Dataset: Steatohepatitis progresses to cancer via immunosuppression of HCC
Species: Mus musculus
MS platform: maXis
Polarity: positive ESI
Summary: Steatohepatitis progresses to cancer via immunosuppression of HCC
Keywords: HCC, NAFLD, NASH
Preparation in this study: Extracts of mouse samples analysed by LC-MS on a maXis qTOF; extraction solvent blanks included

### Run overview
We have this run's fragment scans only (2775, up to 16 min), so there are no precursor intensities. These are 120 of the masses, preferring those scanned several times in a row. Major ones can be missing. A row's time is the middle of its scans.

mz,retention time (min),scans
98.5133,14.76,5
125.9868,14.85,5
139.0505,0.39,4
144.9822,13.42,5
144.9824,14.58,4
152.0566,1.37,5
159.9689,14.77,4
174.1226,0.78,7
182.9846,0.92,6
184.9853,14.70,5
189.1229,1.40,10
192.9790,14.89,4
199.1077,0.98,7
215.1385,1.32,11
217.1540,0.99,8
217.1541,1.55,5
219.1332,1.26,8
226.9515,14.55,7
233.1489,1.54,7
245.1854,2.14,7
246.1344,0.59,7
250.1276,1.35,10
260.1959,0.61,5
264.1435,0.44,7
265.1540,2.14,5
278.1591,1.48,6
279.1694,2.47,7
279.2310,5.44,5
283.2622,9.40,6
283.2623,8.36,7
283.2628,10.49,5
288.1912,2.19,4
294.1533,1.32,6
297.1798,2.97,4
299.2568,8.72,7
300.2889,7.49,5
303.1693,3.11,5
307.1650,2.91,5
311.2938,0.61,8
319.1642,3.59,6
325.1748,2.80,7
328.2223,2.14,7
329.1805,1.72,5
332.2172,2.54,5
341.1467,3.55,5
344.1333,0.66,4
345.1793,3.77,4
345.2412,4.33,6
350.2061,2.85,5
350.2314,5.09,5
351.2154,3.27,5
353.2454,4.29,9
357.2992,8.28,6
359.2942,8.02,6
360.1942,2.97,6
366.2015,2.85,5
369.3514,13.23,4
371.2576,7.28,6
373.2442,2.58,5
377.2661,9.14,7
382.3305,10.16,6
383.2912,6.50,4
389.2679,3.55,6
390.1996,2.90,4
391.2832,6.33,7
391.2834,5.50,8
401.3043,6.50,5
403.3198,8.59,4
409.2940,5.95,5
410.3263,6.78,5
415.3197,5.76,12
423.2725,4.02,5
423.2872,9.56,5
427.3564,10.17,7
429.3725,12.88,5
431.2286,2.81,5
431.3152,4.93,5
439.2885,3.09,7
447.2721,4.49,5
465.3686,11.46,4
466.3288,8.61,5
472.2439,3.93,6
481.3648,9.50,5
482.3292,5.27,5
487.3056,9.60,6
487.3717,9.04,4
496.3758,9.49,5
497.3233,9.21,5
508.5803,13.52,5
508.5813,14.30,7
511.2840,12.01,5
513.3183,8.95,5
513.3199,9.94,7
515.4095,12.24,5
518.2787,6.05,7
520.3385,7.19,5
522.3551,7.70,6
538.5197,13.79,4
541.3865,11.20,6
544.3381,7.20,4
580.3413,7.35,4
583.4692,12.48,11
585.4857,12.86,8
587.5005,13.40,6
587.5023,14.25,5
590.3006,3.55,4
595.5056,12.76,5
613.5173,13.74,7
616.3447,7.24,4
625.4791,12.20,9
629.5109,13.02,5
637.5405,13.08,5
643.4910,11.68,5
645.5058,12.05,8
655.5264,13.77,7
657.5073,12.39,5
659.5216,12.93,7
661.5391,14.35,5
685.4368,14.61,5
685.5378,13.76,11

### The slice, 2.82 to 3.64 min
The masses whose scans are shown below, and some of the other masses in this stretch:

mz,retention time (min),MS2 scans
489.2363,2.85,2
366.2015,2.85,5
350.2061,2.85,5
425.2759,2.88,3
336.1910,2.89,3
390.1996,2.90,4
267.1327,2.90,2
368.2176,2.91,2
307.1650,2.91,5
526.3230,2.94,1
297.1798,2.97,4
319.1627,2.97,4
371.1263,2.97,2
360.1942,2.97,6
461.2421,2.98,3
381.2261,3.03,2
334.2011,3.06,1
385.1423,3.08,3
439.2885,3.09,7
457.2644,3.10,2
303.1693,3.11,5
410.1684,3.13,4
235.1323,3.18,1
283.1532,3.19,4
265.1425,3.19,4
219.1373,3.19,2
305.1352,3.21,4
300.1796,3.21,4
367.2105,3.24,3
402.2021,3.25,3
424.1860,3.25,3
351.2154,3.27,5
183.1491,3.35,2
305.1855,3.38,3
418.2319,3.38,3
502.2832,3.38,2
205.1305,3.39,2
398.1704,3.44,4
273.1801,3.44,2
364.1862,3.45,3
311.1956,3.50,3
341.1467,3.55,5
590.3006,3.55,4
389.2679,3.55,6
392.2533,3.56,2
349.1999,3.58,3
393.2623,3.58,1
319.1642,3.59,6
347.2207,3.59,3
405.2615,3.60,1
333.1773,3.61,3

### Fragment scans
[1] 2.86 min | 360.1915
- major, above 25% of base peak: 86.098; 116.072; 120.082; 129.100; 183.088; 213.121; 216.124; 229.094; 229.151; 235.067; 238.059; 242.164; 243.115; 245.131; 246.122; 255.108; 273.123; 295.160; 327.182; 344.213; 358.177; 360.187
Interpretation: Ion formula C19H26N3O4+; adduct and structure open. This scan alone may not settle the call.

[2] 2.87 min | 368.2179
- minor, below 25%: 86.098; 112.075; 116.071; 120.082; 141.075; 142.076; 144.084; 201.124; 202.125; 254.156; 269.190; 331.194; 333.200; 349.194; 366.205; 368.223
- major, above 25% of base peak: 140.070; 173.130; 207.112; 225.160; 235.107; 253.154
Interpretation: Ion C18H30N3O5+, likely [M+H]+ of C18H29N3O5; structure open. Confidence 0.97. Class: Polypeptides.
Ranked candidates for C18H29N3O5 [M+H]+: CCC(C)C(NC(=O)C1CCCN1C(C)=O)C(=O)N1CCCC1C(=O)O (in silico) 0.09; CC(=O)N1CCCC1C(=O)NC(CC(C)C)C(=O)N1CCCC1C(=O)O (in silico) 0.08; none of these 0.83
Annotated peaks: 253.154: C13H21N2O3+; 235.107: C12H15N2O3+; 225.160: C12H21N2O2+; 207.112: C11H15N2O2+; 201.124: C9H17N2O3+; 140.070: C7H10NO2+; 116.071: C5H10NO2+; 112.075: C6H10NO+

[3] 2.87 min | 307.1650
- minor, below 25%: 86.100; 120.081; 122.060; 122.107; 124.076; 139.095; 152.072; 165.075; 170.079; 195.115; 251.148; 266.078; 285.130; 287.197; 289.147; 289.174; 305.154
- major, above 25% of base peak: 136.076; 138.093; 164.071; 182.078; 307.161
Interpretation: Ion C16H23N2O4+, likely [M+H]+ of C16H22N2O4; structure open. This scan alone may not settle the call. Confidence 0.74.
Annotated peaks: 164.071: C9H10NO2+; 152.072: C8H10NO2+; 136.076: C8H10NO+; 124.076: C7H10NO+; 122.060: C7H8NO+; 120.081: C8H10N+

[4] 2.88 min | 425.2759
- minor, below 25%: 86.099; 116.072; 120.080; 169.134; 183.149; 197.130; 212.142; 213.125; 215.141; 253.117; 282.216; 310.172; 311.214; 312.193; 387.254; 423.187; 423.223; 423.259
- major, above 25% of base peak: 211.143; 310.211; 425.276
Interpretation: Ion formula probably C21H37N4O5+. This scan alone may not settle the call.

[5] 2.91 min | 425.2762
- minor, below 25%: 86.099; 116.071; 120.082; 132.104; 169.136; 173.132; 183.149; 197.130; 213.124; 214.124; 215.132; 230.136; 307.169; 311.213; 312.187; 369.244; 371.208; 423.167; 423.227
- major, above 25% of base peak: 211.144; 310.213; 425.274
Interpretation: Ion C21H37N4O5+, likely [M+H]+ of C21H36N4O5; structure open. Confidence 0.94.
Ranked candidates for C21H36N4O5 [M+H]+: CC(C)CC(N)C(=O)N1CCCC1C(=O)NC(C(=O)N1CCCC1C(=O)O)C(C)C (in silico) 0.07; CCC(C)C(N)C(=O)N1CCCC1C(=O)NC(C(=O)N1CCCC1C(=O)O)C(C)C (in silico) 0.05; none of these 0.88
Annotated peaks: 425.274: precursor; 310.213: C16H28N3O3+; 307.169: C19H21N3O+•; 214.124: C14H16NO+; 213.124: C10H17N2O3+; 211.144: C11H19N2O2+; 183.149: C10H19N2O+; 120.082: C8H10N+; 116.071: C5H10NO2+

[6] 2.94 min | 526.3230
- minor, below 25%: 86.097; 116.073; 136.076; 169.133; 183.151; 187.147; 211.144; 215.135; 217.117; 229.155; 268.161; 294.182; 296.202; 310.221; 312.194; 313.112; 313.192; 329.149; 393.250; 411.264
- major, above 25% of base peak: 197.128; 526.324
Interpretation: Ion C25H44N5O7+, likely [M+H]+ of C25H43N5O7; structure open. Confidence 0.93.
Annotated peaks: 526.324: precursor; 393.250: C20H33N4O4+; 312.194: C17H28O5+•; 294.182: C15H24N3O3+; 268.161: C8H22N5O5+; 229.155: C11H21N2O3+; 211.144: C11H19N2O2+; 197.128: C10H17N2O2+; 169.133: C9H17N2O+; 136.076: C8H10NO+; 86.097: C5H12N+

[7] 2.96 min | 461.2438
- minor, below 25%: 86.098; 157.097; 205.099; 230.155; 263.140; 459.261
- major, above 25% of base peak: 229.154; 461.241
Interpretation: Ion C20H37N4O6S+, likely [M+H]+ of C20H36N4O6S; structure open. Confidence 0.94.
Ranked candidates for C20H36N4O6S [M+H]+: CCC(C)C(NC(=O)C1CCCN1C(=O)C(CCSC)NC(=O)C(N)C(C)O)C(=O)O (in silico) 0.13; CSCCC(NC(=O)C(N)C(C)O)C(=O)N1CCCC1C(=O)NC(CC(C)C)C(=O)O (in silico) 0.06; none of these 0.81
Annotated peaks: 461.241: precursor; 263.140: C14H19N2O3+; 229.154: C11H21N2O3+; 157.097: C7H13N2O2+

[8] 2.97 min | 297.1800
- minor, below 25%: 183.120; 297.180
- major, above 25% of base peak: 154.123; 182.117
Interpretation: Ion formula probably C15H25N2O4+. Confidence 0.79.
Annotated peaks: 297.180: precursor; 182.117: C10H16NO2+; 154.123: C9H16NO+

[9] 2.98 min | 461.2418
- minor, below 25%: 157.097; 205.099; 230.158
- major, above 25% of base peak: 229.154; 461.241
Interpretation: Ion C20H37N4O6S+, likely [M+H]+ of C20H36N4O6S; structure open. Confidence 0.96. Class: Carboxylic acids and derivatives.
Ranked candidates for C20H36N4O6S [M+H]+: CCC(C)C(NC(=O)C1CCCN1C(=O)C(CCSC)NC(=O)C(N)C(C)O)C(=O)O (in silico) 0.13; CSCCC(NC(=O)C(N)C(C)O)C(=O)N1CCCC1C(=O)NC(CC(C)C)C(=O)O (in silico) 0.06; none of these 0.81
Annotated peaks: 461.241: precursor; 229.154: C11H21N2O3+; 157.097: C7H13N2O2+

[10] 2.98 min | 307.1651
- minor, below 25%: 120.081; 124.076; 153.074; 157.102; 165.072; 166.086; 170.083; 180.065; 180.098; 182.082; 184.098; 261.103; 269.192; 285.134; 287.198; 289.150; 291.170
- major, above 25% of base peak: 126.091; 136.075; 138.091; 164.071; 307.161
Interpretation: Ion formula C16H23N2O4+; adduct and structure open. Confidence 0.98.
Annotated peaks: 184.098: C9H14NO3+; 182.082: C9H12NO3+; 180.065: C9H10NO3+; 166.086: C9H12NO2+; 164.071: C9H10NO2+; 138.091: C8H12NO+; 136.075: C8H10NO+; 126.091: C7H12NO+; 124.076: C7H10NO+; 120.081: C8H10N+

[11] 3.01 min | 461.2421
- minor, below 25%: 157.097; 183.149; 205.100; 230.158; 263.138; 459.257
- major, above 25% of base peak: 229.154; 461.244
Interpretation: Ion C20H37N4O6S+, likely [M+H]+ of C20H36N4O6S; structure open. Confidence 0.93.
Ranked candidates for C20H36N4O6S [M+H]+: CCC(C)C(NC(=O)C1CCCN1C(=O)C(CCSC)NC(=O)C(N)C(C)O)C(=O)O (in silico) 0.13; CSCCC(NC(=O)C(N)C(C)O)C(=O)N1CCCC1C(=O)NC(CC(C)C)C(=O)O (in silico) 0.06; none of these 0.81
Annotated peaks: 461.244: precursor; 263.138: C14H19N2O3+; 229.154: C11H21N2O3+; 205.100: C8H17N2O2S+; 183.149: C10H19N2O+; 157.097: C7H13N2O2+

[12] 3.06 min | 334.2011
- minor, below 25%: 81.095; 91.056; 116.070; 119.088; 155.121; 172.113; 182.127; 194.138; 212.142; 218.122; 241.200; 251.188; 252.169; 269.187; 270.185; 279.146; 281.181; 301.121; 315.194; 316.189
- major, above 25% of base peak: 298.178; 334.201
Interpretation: Ion C19H28NO4+, likely [M+H]+ of C19H27NO4; structure open.

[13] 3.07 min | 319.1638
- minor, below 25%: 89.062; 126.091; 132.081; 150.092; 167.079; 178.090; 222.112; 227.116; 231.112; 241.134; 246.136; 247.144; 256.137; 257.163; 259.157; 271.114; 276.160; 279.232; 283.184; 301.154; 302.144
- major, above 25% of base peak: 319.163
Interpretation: Ion formula probably C17H23N2O4+. Confidence 0.57.
Annotated peaks: 319.163: precursor; 301.154: C17H21N2O3+ (loss of H2O); 276.160: C16H22NO3+ (loss of HNCO); 259.157: C16H21NO2+•; 247.144: C14H19N2O2+ (loss of C3H4O2); 246.136: C14H18N2O2+•; 241.134: C15H17N2O+ (loss of C2H6O3); 231.112: C13H15N2O2+ (loss of C4H8O2); 227.116: C11H17NO4+•; 222.112: C12H16NO3+ (loss of C5H7NO); 150.092: C9H12NO+; 132.081: C9H10N+; 126.091: C7H12NO+

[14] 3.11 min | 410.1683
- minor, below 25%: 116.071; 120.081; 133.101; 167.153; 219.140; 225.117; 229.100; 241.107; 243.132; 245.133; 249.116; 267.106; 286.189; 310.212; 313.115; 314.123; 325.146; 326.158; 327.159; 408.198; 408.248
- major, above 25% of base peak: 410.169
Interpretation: Ion C20H25N3NaO5+, likely [M+Na]+ of C20H25N3O5; structure open. Confidence 0.93. Class: Carboxylic acids and derivatives. Another ion of the same compound would help confirm this.
Annotated peaks: 410.169: precursor; 326.158: C17H23N2NaO3+•; 314.123: C15H19N2NaO4+•; 313.115: C15H18N2NaO4+ (loss of C5H7NO); 249.116: C17H15NO+•; 245.133: C19H17+; 241.107: C12H17O5+; 133.101: C10H13+; 120.081: C8H10N+; 116.071: C5H10NO2+

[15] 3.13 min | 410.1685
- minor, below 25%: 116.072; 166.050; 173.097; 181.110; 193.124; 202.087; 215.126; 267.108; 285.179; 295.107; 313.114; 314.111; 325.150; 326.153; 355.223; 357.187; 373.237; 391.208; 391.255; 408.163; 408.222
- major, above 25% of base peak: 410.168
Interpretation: Ion C20H25N3NaO5+, likely [M+Na]+ of C20H25N3O5; structure open. Another ion of the same compound would help confirm this. Confidence 0.93.
Annotated peaks: 314.111: C14H17N3NaO4+ (loss of C6H8O); 313.114: C15H18N2NaO4+ (loss of C5H7NO); 202.087: C12H12NO2+; 181.110: C10H15NO2+•; 166.050: C8H8NO3+

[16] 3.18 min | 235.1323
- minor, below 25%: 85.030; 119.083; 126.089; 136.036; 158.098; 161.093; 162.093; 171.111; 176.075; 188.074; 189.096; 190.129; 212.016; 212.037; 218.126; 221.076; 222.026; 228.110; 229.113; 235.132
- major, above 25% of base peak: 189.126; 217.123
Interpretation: Ion formula C14H19O3+; adduct and structure open. Confidence 0.92.
Annotated peaks: 235.132: precursor; 217.123: C14H17O2+ (loss of H2O); 189.126: C13H17O+ (loss of CH2O2)

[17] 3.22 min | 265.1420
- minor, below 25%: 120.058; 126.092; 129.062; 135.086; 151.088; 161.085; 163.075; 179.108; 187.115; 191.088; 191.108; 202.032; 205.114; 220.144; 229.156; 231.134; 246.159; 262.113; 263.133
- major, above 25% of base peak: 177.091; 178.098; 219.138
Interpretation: Ion formula C15H21O4+; adduct and structure open. Confidence 0.93.
Annotated peaks: 219.138: C14H19O2+ (loss of CH2O2); 179.108: C11H15O2+ (loss of C4H6O2); 178.098: C11H14O2+•; 177.091: C11H13O2+ (loss of C4H8O2); 163.075: C10H11O2+; 120.058: C8H8O+•

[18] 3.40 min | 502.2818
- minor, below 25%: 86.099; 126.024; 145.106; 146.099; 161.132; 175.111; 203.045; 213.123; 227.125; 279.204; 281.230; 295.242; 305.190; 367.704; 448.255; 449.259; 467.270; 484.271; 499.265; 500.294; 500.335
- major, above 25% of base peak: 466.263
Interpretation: Ion formula C25H44NO7S+; adduct and structure open. Confidence 0.93.
Annotated peaks: 484.271: C25H42NO6S+ (loss of H2O); 467.270: C25H41NO5S+•; 466.263: C25H40NO5S+ (loss of 2 H2O); 449.259: C22H41O7S+ (loss of C3H3N); 305.190: C22H25O+; 295.242: C22H31+; 281.230: C18H33S+; 175.111: C12H15O+; 161.132: C12H17+; 146.099: C7H16NS+

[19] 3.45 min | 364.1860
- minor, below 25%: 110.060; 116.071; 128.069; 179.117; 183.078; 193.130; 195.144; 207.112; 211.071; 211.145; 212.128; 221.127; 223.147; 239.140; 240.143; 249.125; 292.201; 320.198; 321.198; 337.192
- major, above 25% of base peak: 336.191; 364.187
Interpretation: Ion formula C18H26N3O5+; adduct and structure open. Confidence 0.92.
Annotated peaks: 364.187: precursor; 336.191: C17H26N3O4+ (loss of CO); 320.198: C17H26N3O3+ (loss of CO2); 292.201: C16H26N3O2+ (loss of C2O3); 249.125: C13H17N2O3+; 239.140: C12H19N2O3+; 212.128: C11H18NO3+; 211.145: C11H19N2O2+; 211.071: C9H11N2O4+; 179.117: C10H15N2O+; 116.071: C5H10NO2+; 110.060: C6H8NO+

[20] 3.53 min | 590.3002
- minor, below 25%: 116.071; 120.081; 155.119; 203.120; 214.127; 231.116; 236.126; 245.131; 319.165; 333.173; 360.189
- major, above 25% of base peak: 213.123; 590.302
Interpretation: Ion C29H44N5O6S+, likely [M+H]+ of C29H43N5O6S; structure open. Confidence 0.94. Class: Polypeptides.
Ranked candidates for C29H43N5O6S [M+H]+: CSCCC(NC(=O)C(N)C(C)C)C(=O)NC(Cc1ccccc1)C(=O)N1CCCC1C(=O)N1CCCC1C(=O)O (in silico) 0.20; none of these 0.80
Annotated peaks: 590.302: precursor; 319.165: C17H23N2O4+; 213.123: C10H17N2O3+; 120.081: C8H10N+; 116.071: C5H10NO2+

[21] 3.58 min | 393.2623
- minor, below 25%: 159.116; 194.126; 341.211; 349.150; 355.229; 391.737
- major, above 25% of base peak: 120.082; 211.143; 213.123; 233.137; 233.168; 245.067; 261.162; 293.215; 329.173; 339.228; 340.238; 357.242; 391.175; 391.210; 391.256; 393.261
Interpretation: Precursor loses 2 H2O to 357.242. Low-mass fragments fit 120.082 C8H10N+. Often a marker: 120.082 (phenylalanine immonium); isomers are possible. No confident formula. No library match.

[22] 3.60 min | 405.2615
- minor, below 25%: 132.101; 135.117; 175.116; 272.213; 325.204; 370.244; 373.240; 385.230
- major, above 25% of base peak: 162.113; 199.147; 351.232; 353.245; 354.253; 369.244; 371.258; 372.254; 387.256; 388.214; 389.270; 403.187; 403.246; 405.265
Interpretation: Ion formula probably C24H37O5+. The call may need more than this one scan.

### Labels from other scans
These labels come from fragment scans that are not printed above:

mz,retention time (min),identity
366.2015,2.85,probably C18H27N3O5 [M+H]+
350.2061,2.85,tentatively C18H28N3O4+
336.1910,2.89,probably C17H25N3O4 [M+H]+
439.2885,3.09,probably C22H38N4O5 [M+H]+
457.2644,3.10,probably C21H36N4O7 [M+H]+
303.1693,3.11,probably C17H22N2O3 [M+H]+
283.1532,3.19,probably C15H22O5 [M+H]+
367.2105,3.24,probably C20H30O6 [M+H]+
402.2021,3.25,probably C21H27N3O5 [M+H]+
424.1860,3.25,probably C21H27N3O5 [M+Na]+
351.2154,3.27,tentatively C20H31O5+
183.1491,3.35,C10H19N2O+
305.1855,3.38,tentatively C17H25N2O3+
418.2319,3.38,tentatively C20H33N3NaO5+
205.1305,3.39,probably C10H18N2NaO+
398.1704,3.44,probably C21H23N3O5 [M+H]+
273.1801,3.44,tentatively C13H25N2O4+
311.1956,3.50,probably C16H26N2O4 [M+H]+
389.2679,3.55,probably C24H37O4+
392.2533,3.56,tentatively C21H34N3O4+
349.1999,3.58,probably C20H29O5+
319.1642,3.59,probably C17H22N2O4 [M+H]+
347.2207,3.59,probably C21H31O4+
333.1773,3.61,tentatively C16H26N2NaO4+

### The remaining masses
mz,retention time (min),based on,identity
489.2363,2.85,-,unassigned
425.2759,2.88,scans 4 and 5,probably C21H36N4O5 [M+H]+
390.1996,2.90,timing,probably [M+Na]+ of the molecule that gives 368.2176 (C18H29N3O5)
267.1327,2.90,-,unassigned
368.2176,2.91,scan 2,probably C18H29N3O5 [M+H]+
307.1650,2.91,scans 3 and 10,probably C16H22N2O4 [M+H]+
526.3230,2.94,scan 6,probably C25H43N5O7 [M+H]+
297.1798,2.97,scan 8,tentatively C15H25N2O4+
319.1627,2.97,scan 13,tentatively C17H23N2O4+
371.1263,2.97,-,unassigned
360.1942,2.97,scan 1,probably C19H26N3O4+
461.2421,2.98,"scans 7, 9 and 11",probably C20H36N4O6S [M+H]+
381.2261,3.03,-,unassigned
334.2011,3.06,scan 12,probably C19H27NO4 [M+H]+
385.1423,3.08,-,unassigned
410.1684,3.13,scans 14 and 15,probably C20H25N3O5 [M+Na]+
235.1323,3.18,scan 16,C14H19O3+
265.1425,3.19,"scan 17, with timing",probably [M+H-H2O]+ of the molecule that gives 283.1532 (C15H22O5)
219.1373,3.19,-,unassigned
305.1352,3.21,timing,probably [M+Na]+ of the molecule that gives 283.1532 (C15H22O5)
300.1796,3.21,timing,probably [M+NH4]+ of the molecule that gives 283.1532 (C15H22O5)
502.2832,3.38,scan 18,C25H44NO7S+
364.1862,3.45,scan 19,C18H26N3O5+
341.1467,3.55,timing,probably [M+Na]+ of the molecule that gives 319.1642 (C17H22N2O4)
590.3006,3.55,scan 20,probably C29H43N5O6S [M+H]+
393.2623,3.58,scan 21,unassigned
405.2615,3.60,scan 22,tentatively C24H37O5+

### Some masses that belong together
- At 2.91 min, 2 masses probably come from one molecule, C18H29N3O5: 368.2176 [M+H]+ and 390.1996 [M+Na]+.
- At 3.19 min, 4 masses probably come from one molecule, C15H22O5: 283.1532 [M+H]+, 305.1352 [M+Na]+, 300.1796 [M+NH4]+ and 265.1425 [M+H-H2O]+.
- At 3.59 min, 2 masses probably come from one molecule, C17H22N2O4: 319.1642 [M+H]+ and 341.1467 [M+Na]+.